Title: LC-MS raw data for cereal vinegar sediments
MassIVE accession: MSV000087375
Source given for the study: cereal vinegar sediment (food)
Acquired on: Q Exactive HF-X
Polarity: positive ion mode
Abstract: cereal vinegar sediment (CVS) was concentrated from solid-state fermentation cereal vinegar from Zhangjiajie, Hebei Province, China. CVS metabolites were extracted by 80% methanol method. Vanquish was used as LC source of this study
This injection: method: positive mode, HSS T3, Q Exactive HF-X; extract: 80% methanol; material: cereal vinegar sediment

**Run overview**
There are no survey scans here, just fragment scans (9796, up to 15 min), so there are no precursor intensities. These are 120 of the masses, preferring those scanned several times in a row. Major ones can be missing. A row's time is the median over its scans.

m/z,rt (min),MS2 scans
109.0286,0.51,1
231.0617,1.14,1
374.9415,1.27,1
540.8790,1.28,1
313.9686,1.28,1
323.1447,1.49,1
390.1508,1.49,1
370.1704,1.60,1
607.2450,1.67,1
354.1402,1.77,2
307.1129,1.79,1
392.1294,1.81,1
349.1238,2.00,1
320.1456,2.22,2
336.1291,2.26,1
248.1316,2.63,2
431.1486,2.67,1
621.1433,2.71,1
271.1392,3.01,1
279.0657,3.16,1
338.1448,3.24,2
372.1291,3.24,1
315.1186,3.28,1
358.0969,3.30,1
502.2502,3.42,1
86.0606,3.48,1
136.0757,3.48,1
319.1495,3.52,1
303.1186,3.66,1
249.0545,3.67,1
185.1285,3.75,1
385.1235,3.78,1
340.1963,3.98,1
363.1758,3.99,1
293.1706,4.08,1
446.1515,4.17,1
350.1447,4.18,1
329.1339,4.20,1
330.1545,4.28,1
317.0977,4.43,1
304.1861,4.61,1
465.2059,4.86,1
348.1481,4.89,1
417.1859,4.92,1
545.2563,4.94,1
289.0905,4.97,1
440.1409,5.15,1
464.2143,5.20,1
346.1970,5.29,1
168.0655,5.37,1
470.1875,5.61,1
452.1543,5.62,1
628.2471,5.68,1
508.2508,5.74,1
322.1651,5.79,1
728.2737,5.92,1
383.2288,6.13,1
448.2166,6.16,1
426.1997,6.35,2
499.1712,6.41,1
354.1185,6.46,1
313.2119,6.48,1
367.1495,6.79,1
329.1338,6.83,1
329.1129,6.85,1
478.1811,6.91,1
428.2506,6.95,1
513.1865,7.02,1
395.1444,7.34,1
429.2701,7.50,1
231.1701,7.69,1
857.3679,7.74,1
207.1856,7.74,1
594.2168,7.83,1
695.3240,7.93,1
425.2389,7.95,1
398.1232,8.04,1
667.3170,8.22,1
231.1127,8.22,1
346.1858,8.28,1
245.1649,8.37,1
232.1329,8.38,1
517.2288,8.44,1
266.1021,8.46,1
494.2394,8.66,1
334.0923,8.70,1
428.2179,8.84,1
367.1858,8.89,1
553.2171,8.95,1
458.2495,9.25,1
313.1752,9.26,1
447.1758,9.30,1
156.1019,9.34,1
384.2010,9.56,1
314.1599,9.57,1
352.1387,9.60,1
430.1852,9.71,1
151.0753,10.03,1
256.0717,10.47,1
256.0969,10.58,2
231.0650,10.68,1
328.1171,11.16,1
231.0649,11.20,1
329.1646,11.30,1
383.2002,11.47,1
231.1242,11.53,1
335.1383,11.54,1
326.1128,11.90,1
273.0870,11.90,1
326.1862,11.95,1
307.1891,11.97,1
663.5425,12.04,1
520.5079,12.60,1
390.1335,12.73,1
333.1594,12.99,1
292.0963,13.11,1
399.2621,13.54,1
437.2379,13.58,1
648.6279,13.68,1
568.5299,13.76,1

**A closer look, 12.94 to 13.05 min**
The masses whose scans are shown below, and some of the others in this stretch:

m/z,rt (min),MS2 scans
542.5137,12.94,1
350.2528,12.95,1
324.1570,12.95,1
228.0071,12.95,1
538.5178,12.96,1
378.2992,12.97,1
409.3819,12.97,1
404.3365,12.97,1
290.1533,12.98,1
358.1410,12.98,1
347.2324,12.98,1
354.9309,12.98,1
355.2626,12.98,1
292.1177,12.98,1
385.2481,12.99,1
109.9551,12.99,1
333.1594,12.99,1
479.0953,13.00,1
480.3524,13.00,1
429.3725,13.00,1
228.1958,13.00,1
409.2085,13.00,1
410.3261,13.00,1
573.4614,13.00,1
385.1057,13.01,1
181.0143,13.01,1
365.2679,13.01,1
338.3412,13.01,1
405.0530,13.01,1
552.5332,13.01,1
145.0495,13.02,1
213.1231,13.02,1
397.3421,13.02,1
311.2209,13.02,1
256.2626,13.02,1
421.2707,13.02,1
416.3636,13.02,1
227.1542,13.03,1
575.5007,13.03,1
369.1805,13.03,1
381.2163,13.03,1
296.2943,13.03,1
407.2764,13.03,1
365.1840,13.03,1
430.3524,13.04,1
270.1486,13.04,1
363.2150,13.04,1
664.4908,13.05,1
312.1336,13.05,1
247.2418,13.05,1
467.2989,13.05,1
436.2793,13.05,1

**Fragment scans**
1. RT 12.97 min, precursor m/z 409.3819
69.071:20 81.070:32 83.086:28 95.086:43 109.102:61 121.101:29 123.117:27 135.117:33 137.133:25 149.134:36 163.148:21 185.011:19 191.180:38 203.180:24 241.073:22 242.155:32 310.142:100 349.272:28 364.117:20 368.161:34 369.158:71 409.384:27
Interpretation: Tentative composition C30H49+. A better scan would help confirm this. Confidence 0.57.
Annotated peaks: 409.384: precursor; 203.180: C15H23+; 191.180: C14H23+; 163.148: C12H19+; 149.134: C11H17+; 137.133: C10H17+; 135.117: C10H15+; 123.117: C9H15+; 121.101: C9H13+; 109.102: C8H13+; 95.086: C7H11+; 83.086: C6H11+; 81.070: C6H9+; 69.071: C5H9+

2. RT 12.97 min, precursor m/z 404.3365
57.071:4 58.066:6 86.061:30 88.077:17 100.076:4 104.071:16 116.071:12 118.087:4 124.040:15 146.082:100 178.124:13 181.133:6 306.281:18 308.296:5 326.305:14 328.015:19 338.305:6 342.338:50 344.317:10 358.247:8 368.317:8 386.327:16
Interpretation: The ion is best explained as C22H46NO5+.
Annotated peaks: 368.317: C22H42NO3+ loss of 2 H2O; 344.317: C20H42NO3+ loss of C2H4O2; 342.338: C21H44NO2+ loss of CH2O3; 308.296: C20H38NO+; 306.281: C20H36NO+; 178.124: C11H16NO+; 146.082: C6H12NO3+; 124.040: C6H6NO2+; 118.087: C5H12NO2+; 116.071: C5H10NO2+; 104.071: C4H10NO2+; 88.077: C4H10NO+; 86.061: C4H8NO+; 58.066: C3H8N+

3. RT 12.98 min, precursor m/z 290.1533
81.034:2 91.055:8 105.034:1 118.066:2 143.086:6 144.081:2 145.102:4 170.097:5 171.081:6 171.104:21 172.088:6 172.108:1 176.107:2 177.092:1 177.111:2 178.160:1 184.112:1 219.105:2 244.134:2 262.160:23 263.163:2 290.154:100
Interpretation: Tentative composition C20H20NO+. Confidence 0.84.
Annotated peaks: 290.154: precursor; 262.160: C19H20N+ loss of CO; 176.107: C11H14NO+; 172.088: C12H12O+•; 171.104: C12H13N+•; 171.081: C12H11O+; 170.097: C12H12N+; 145.102: C11H13+; 144.081: C10H10N+; 143.086: C11H11+; 118.066: C8H8N+; 105.034: C7H5O+; 91.055: C7H7+; 81.034: C5H5O+

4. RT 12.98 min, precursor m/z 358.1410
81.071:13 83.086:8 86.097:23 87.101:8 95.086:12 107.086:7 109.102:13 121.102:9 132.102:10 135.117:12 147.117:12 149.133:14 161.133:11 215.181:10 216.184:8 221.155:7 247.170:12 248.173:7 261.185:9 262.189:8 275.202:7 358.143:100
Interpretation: Tentative composition C21H21NNaO3+. This ion alone may not settle the call. Confidence 0.74.
Annotated peaks: 358.143: precursor; 161.133: C12H17+; 149.133: C11H17+; 147.117: C11H15+; 135.117: C10H15+; 132.102: C6H14NO2+; 121.102: C9H13+; 109.102: C8H13+; 107.086: C8H11+; 95.086: C7H11+; 86.097: C5H12N+; 83.086: C6H11+; 81.071: C6H9+

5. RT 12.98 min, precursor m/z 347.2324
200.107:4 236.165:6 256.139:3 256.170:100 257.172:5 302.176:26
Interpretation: C20H31N2O3+ fits the precursor's mass; [M+H]+ of C20H30N2O3. Structure not assigned.
Annotated peaks: 302.176: C18H24NO3+ loss of C2H7N; 256.170: C17H22NO+ loss of C3H9NO2; 236.165: C14H22NO2+

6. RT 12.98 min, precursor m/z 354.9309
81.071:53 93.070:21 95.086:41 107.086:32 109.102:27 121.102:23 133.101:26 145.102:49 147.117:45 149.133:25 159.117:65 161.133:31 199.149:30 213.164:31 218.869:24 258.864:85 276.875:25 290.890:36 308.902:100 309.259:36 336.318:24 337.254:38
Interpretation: By mass alone: 149.133 C11H17+, 147.117 C11H15+, 145.102 C11H13+, 133.101 C10H13+, 121.102 C9H13+, 109.102 C8H13+, 107.086 C8H11+, 95.086 C7H11+, 93.070 C7H9+, 81.071 C6H9+. No formula scored well. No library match.

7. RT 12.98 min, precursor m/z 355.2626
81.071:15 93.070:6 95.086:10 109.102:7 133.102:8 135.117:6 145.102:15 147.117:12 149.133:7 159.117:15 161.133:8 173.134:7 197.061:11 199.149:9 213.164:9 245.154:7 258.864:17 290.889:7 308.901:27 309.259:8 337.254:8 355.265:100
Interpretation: Likely formula C24H38O4 ([M+H-2H2O]+, ion C24H35O2+). Confidence 0.78.
Annotated peaks: 355.265: precursor; 337.254: C24H33O+ loss of H2O; 309.259: C23H33+ loss of CH2O2; 245.154: C16H21O2+; 213.164: C16H21+; 199.149: C15H19+; 173.134: C13H17+; 161.133: C12H17+; 159.117: C12H15+; 149.133: C11H17+; 147.117: C11H15+; 145.102: C11H13+; 135.117: C10H15+; 133.102: C10H13+; 109.102: C8H13+; 95.086: C7H11+; 93.070: C7H9+; 81.071: C6H9+

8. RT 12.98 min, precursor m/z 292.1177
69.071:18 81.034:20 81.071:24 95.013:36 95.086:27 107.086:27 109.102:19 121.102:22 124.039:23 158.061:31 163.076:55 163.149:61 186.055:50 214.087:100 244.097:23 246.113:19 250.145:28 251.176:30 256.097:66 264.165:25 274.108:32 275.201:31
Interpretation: Likely formula C15H17NO5 ([M+H]+, ion C15H18NO5+). Confidence 0.71.
Annotated peaks: 274.108: C15H16NO4+ loss of H2O; 256.097: C15H14NO3+ loss of 2 H2O; 246.113: C14H16NO3+ loss of CH2O2; 244.097: C14H14NO3+ loss of CH4O2; 214.087: C13H12NO2+ loss of C2H6O3; 186.055: C11H8NO2+; 163.076: C10H11O2+; 158.061: C10H8NO+; 124.039: C6H6NO2+; 121.102: C9H13+; 109.102: C8H13+; 107.086: C8H11+; 95.086: C7H11+; 95.013: C5H3O2+; 81.071: C6H9+; 81.034: C5H5O+; 69.071: C5H9+

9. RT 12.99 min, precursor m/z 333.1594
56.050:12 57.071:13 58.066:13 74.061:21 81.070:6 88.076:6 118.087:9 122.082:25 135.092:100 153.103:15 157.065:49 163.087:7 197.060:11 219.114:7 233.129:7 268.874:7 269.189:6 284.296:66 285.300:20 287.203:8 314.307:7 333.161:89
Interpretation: By mass alone: 153.103 C8H13N2O+, 135.092 C8H11N2+, 122.082 C4H12NO3+, 118.087 C5H12NO2+, 88.076 C4H10NO+, 81.070 C6H9+, 74.061 C3H8NO+, 57.071 C4H9+, 56.050 C3H6N+. No formula scored well. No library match.

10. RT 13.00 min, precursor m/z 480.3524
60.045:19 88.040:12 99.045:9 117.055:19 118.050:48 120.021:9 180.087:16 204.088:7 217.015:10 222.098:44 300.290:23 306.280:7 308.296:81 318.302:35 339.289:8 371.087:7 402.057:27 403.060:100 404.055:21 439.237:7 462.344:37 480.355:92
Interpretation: Likely formula C24H49NO8 ([M+H]+, ion C24H50NO8+).

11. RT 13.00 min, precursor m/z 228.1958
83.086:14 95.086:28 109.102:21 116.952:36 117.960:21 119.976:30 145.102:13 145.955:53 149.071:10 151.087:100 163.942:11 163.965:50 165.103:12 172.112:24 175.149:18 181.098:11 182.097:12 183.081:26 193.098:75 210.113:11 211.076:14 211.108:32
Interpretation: Tentative composition C13H26NO2+. Much of the strong signal is not assigned to this ion.

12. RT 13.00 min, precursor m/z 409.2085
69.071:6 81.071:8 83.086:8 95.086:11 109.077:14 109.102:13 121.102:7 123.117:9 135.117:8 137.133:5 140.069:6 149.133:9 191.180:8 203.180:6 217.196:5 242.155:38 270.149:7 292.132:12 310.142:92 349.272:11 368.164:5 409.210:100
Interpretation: By mass alone: 149.133 C11H17+, 137.133 C10H17+, 135.117 C10H15+, 123.117 C9H15+, 121.102 C9H13+, 109.102 C8H13+, 109.077 C6H9N2+, 95.086 C7H11+, 83.086 C6H11+, 81.071 C6H9+, 69.071 C5H9+. No formula scored well. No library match.

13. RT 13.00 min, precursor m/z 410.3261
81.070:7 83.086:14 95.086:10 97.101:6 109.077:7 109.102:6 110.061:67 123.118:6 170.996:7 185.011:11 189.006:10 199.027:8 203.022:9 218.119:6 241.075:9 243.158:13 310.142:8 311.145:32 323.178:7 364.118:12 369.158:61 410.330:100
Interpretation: Tentative composition C24H44NO4+.

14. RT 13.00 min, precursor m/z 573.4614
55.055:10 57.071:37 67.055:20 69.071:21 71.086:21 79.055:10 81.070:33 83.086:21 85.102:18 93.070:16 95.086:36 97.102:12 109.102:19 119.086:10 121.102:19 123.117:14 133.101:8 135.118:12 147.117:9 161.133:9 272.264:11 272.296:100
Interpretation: Tentative composition C35H66KO3+. This ion alone may not settle the call. Confidence 0.76.
Annotated peaks: 161.133: C12H17+; 147.117: C11H15+; 135.118: C10H15+; 133.101: C10H13+; 123.117: C9H15+; 121.102: C9H13+; 119.086: C9H11+; 109.102: C8H13+; 97.102: C7H13+; 95.086: C7H11+; 93.070: C7H9+; 85.102: C6H13+; 83.086: C6H11+; 81.070: C6H9+; 79.055: C6H7+; 71.086: C5H11+; 69.071: C5H9+; 67.055: C5H7+; 57.071: C4H9+; 55.055: C4H7+

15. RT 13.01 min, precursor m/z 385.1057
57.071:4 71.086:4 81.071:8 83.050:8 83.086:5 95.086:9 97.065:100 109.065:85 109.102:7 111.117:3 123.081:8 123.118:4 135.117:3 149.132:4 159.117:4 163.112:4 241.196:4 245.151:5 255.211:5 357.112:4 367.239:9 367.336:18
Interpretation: By mass alone: 123.081 C8H11O+, 109.102 C8H13+, 109.065 C7H9O+, 97.065 C6H9O+, 95.086 C7H11+, 83.086 C6H11+, 83.050 C5H7O+, 81.071 C6H9+. Candidate ion formulas, none certain: C16H21N2O7S+ 0.41; C24H17O5+ 0.11. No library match.

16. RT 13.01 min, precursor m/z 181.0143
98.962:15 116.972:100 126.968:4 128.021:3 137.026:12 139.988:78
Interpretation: Reads as inorganic or metal-containing ion. Confidence 0.80.

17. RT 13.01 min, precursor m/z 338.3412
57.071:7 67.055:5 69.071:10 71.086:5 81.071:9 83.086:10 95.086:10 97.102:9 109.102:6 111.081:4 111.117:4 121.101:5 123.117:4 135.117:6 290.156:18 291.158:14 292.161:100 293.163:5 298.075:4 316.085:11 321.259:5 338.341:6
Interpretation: Composition C22H44NO+; not identified further. Much of the strong signal is not assigned to this ion.

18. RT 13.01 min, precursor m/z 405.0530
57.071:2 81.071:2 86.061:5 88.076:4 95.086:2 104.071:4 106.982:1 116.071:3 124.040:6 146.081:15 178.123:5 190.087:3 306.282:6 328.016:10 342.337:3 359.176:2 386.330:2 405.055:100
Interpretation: By mass alone: 146.081 C6H12NO3+, 124.040 C6H6NO2+, 116.071 C5H10NO2+, 104.071 C4H10NO2+, 95.086 C7H11+, 88.076 C4H10NO+, 86.061 C4H8NO+, 81.071 C6H9+, 57.071 C4H9+. No formula scored well. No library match.

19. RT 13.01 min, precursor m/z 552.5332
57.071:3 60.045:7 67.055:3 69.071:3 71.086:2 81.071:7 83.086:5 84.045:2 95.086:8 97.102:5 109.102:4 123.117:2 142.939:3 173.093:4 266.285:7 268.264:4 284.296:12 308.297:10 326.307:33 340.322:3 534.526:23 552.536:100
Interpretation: Tentatively the lipid Cer 35:0;O3 (C35H71NO4, [M+H-H2O]+). Confidence 0.55.
Annotated peaks: 552.536: precursor; 534.526: C35H68NO2+ loss of H2O; 340.322: C21H42NO2+; 326.307: C20H40NO2+; 308.297: C20H38NO+; 284.296: C18H38NO+; 268.264: C17H34NO+; 266.285: C18H36N+; 123.117: C9H15+; 109.102: C8H13+; 97.102: C7H13+; 95.086: C7H11+; 84.045: C4H6NO+; 83.086: C6H11+; 81.071: C6H9+; 71.086: C5H11+; 69.071: C5H9+; 67.055: C5H7+; 60.045: C2H6NO+; 57.071: C4H9+

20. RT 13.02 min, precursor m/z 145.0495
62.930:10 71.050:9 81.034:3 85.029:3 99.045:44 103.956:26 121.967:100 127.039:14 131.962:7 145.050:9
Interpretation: Composition C6H9O4+; not identified further. Much of the strong signal is not assigned to this ion.

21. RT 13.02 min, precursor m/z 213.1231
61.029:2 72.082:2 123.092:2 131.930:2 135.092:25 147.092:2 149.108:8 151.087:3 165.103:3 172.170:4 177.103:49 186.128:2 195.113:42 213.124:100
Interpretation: Likely formula C10H16N2O3 ([M+H]+, ion C10H17N2O3+). Confidence 0.99. Class: Diazines.
Annotated peaks: 213.124: precursor; 195.113: C10H15N2O2+ loss of H2O; 177.103: C10H13N2O+ loss of 2 H2O; 165.103: C9H13N2O+ loss of CH4O2; 151.087: C8H11N2O+ loss of C2H6O2; 149.108: C9H13N2+ loss of CH2O2 + H2O; 147.092: C9H11N2+; 135.092: C8H11N2+ loss of C2H6O3; 72.082: C4H10N+
Chance of each structure for C10H16N2O3 [M+H]+: 8% Cc1cnc(C)c(CC(O)C(O)CO)n1 (in silico); 7% 4-(5,6-dimethylpyrazin-2-yl)butane-1,2,3-triol, Cc1ncc(CC(O)C(O)CO)nc1C; 4% Cc1cnc(CC(O)C(O)CO)c(C)n1 (in silico); 81% not listed

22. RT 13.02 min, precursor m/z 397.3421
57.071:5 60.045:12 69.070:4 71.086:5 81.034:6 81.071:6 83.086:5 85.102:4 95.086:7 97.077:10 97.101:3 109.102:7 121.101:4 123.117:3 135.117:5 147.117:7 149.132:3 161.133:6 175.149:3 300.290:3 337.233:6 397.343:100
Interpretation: Candidate ion formulas, none certain: C23H45N2O3+ 0.76. The first would be C23H44N2O3 as [M+H]+. Under C23H45N2O3+: assigned product ions: 300.290 C18H38NO2+, 175.149 C13H19+, 161.133 C12H17+, 149.132 C11H17+, 147.117 C11H15+, 135.117 C10H15+, 123.117 C9H15+, 121.101 C9H13+, 109.102 C8H13+, 97.101 C7H13+, 97.077 C5H9N2+, 95.086 C7H11+, 85.102 C6H13+, 83.086 C6H11+, 81.071 C6H9+, 81.034 C5H5O+, 71.086 C5H11+, 69.070 C5H9+, 60.045 C2H6NO+, 57.071 C4H9+. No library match.

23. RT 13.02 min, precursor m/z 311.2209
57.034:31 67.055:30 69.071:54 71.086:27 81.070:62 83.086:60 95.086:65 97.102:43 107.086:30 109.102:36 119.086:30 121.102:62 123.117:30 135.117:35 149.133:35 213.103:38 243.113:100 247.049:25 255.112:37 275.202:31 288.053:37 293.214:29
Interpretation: Tentative composition C18H31O4+. Confidence 0.80.
Annotated peaks: 275.202: C18H27O2+ loss of 2 H2O; 149.133: C11H17+; 135.117: C10H15+; 123.117: C9H15+; 121.102: C9H13+; 119.086: C9H11+; 109.102: C8H13+; 107.086: C8H11+; 97.102: C7H13+; 95.086: C7H11+; 83.086: C6H11+; 81.070: C6H9+; 71.086: C5H11+; 69.071: C5H9+; 67.055: C5H7+; 57.034: C3H5O+

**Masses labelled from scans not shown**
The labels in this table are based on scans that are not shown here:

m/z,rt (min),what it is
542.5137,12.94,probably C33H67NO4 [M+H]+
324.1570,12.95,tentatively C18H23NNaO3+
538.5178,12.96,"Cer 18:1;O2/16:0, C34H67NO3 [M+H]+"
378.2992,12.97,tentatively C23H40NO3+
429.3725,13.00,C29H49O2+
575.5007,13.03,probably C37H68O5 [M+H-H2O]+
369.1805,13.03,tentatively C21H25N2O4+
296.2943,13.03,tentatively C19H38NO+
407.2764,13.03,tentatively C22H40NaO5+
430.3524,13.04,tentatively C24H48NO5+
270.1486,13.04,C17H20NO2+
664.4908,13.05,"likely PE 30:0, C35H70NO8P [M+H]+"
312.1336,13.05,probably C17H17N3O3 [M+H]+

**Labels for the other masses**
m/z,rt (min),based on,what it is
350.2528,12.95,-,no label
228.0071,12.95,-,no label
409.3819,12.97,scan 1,tentatively C30H49+
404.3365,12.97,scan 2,C22H46NO5+
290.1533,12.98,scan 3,tentatively C20H20NO+
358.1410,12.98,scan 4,tentatively C21H21NNaO3+
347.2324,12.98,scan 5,probably C20H30N2O3 [M+H]+
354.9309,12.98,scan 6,no label
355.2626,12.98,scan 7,probably C24H38O4 [M+H-2H2O]+
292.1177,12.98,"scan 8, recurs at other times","probably C15H17NO5 [M+H]+ (perhaps background, or a peak's tail)"
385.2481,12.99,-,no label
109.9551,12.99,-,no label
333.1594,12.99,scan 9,no label
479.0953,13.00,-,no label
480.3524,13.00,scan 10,probably C24H49NO8 [M+H]+
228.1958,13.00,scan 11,tentatively C13H26NO2+ (the spectrum may be mixed)
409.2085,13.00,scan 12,no label
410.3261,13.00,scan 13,tentatively C24H44NO4+
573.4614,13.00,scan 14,tentatively C35H66KO3+
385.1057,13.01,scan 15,no label
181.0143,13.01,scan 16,probably an inorganic or metal-containing ion
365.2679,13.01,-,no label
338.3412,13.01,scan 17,probably C22H44NO+ (the spectrum may be mixed)
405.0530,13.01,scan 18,no label
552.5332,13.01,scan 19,"tentatively Cer 35:0;O3, C35H71NO4 [M+H-H2O]+"
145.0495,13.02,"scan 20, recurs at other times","probably C6H9O4+ (the spectrum may be mixed) (perhaps background, or a peak's tail)"
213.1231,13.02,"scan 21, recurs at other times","probably C10H16N2O3 [M+H]+ (perhaps background, or a peak's tail)"
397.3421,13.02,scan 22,no label
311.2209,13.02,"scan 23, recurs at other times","tentatively C18H31O4+ (perhaps background, or a peak's tail)"
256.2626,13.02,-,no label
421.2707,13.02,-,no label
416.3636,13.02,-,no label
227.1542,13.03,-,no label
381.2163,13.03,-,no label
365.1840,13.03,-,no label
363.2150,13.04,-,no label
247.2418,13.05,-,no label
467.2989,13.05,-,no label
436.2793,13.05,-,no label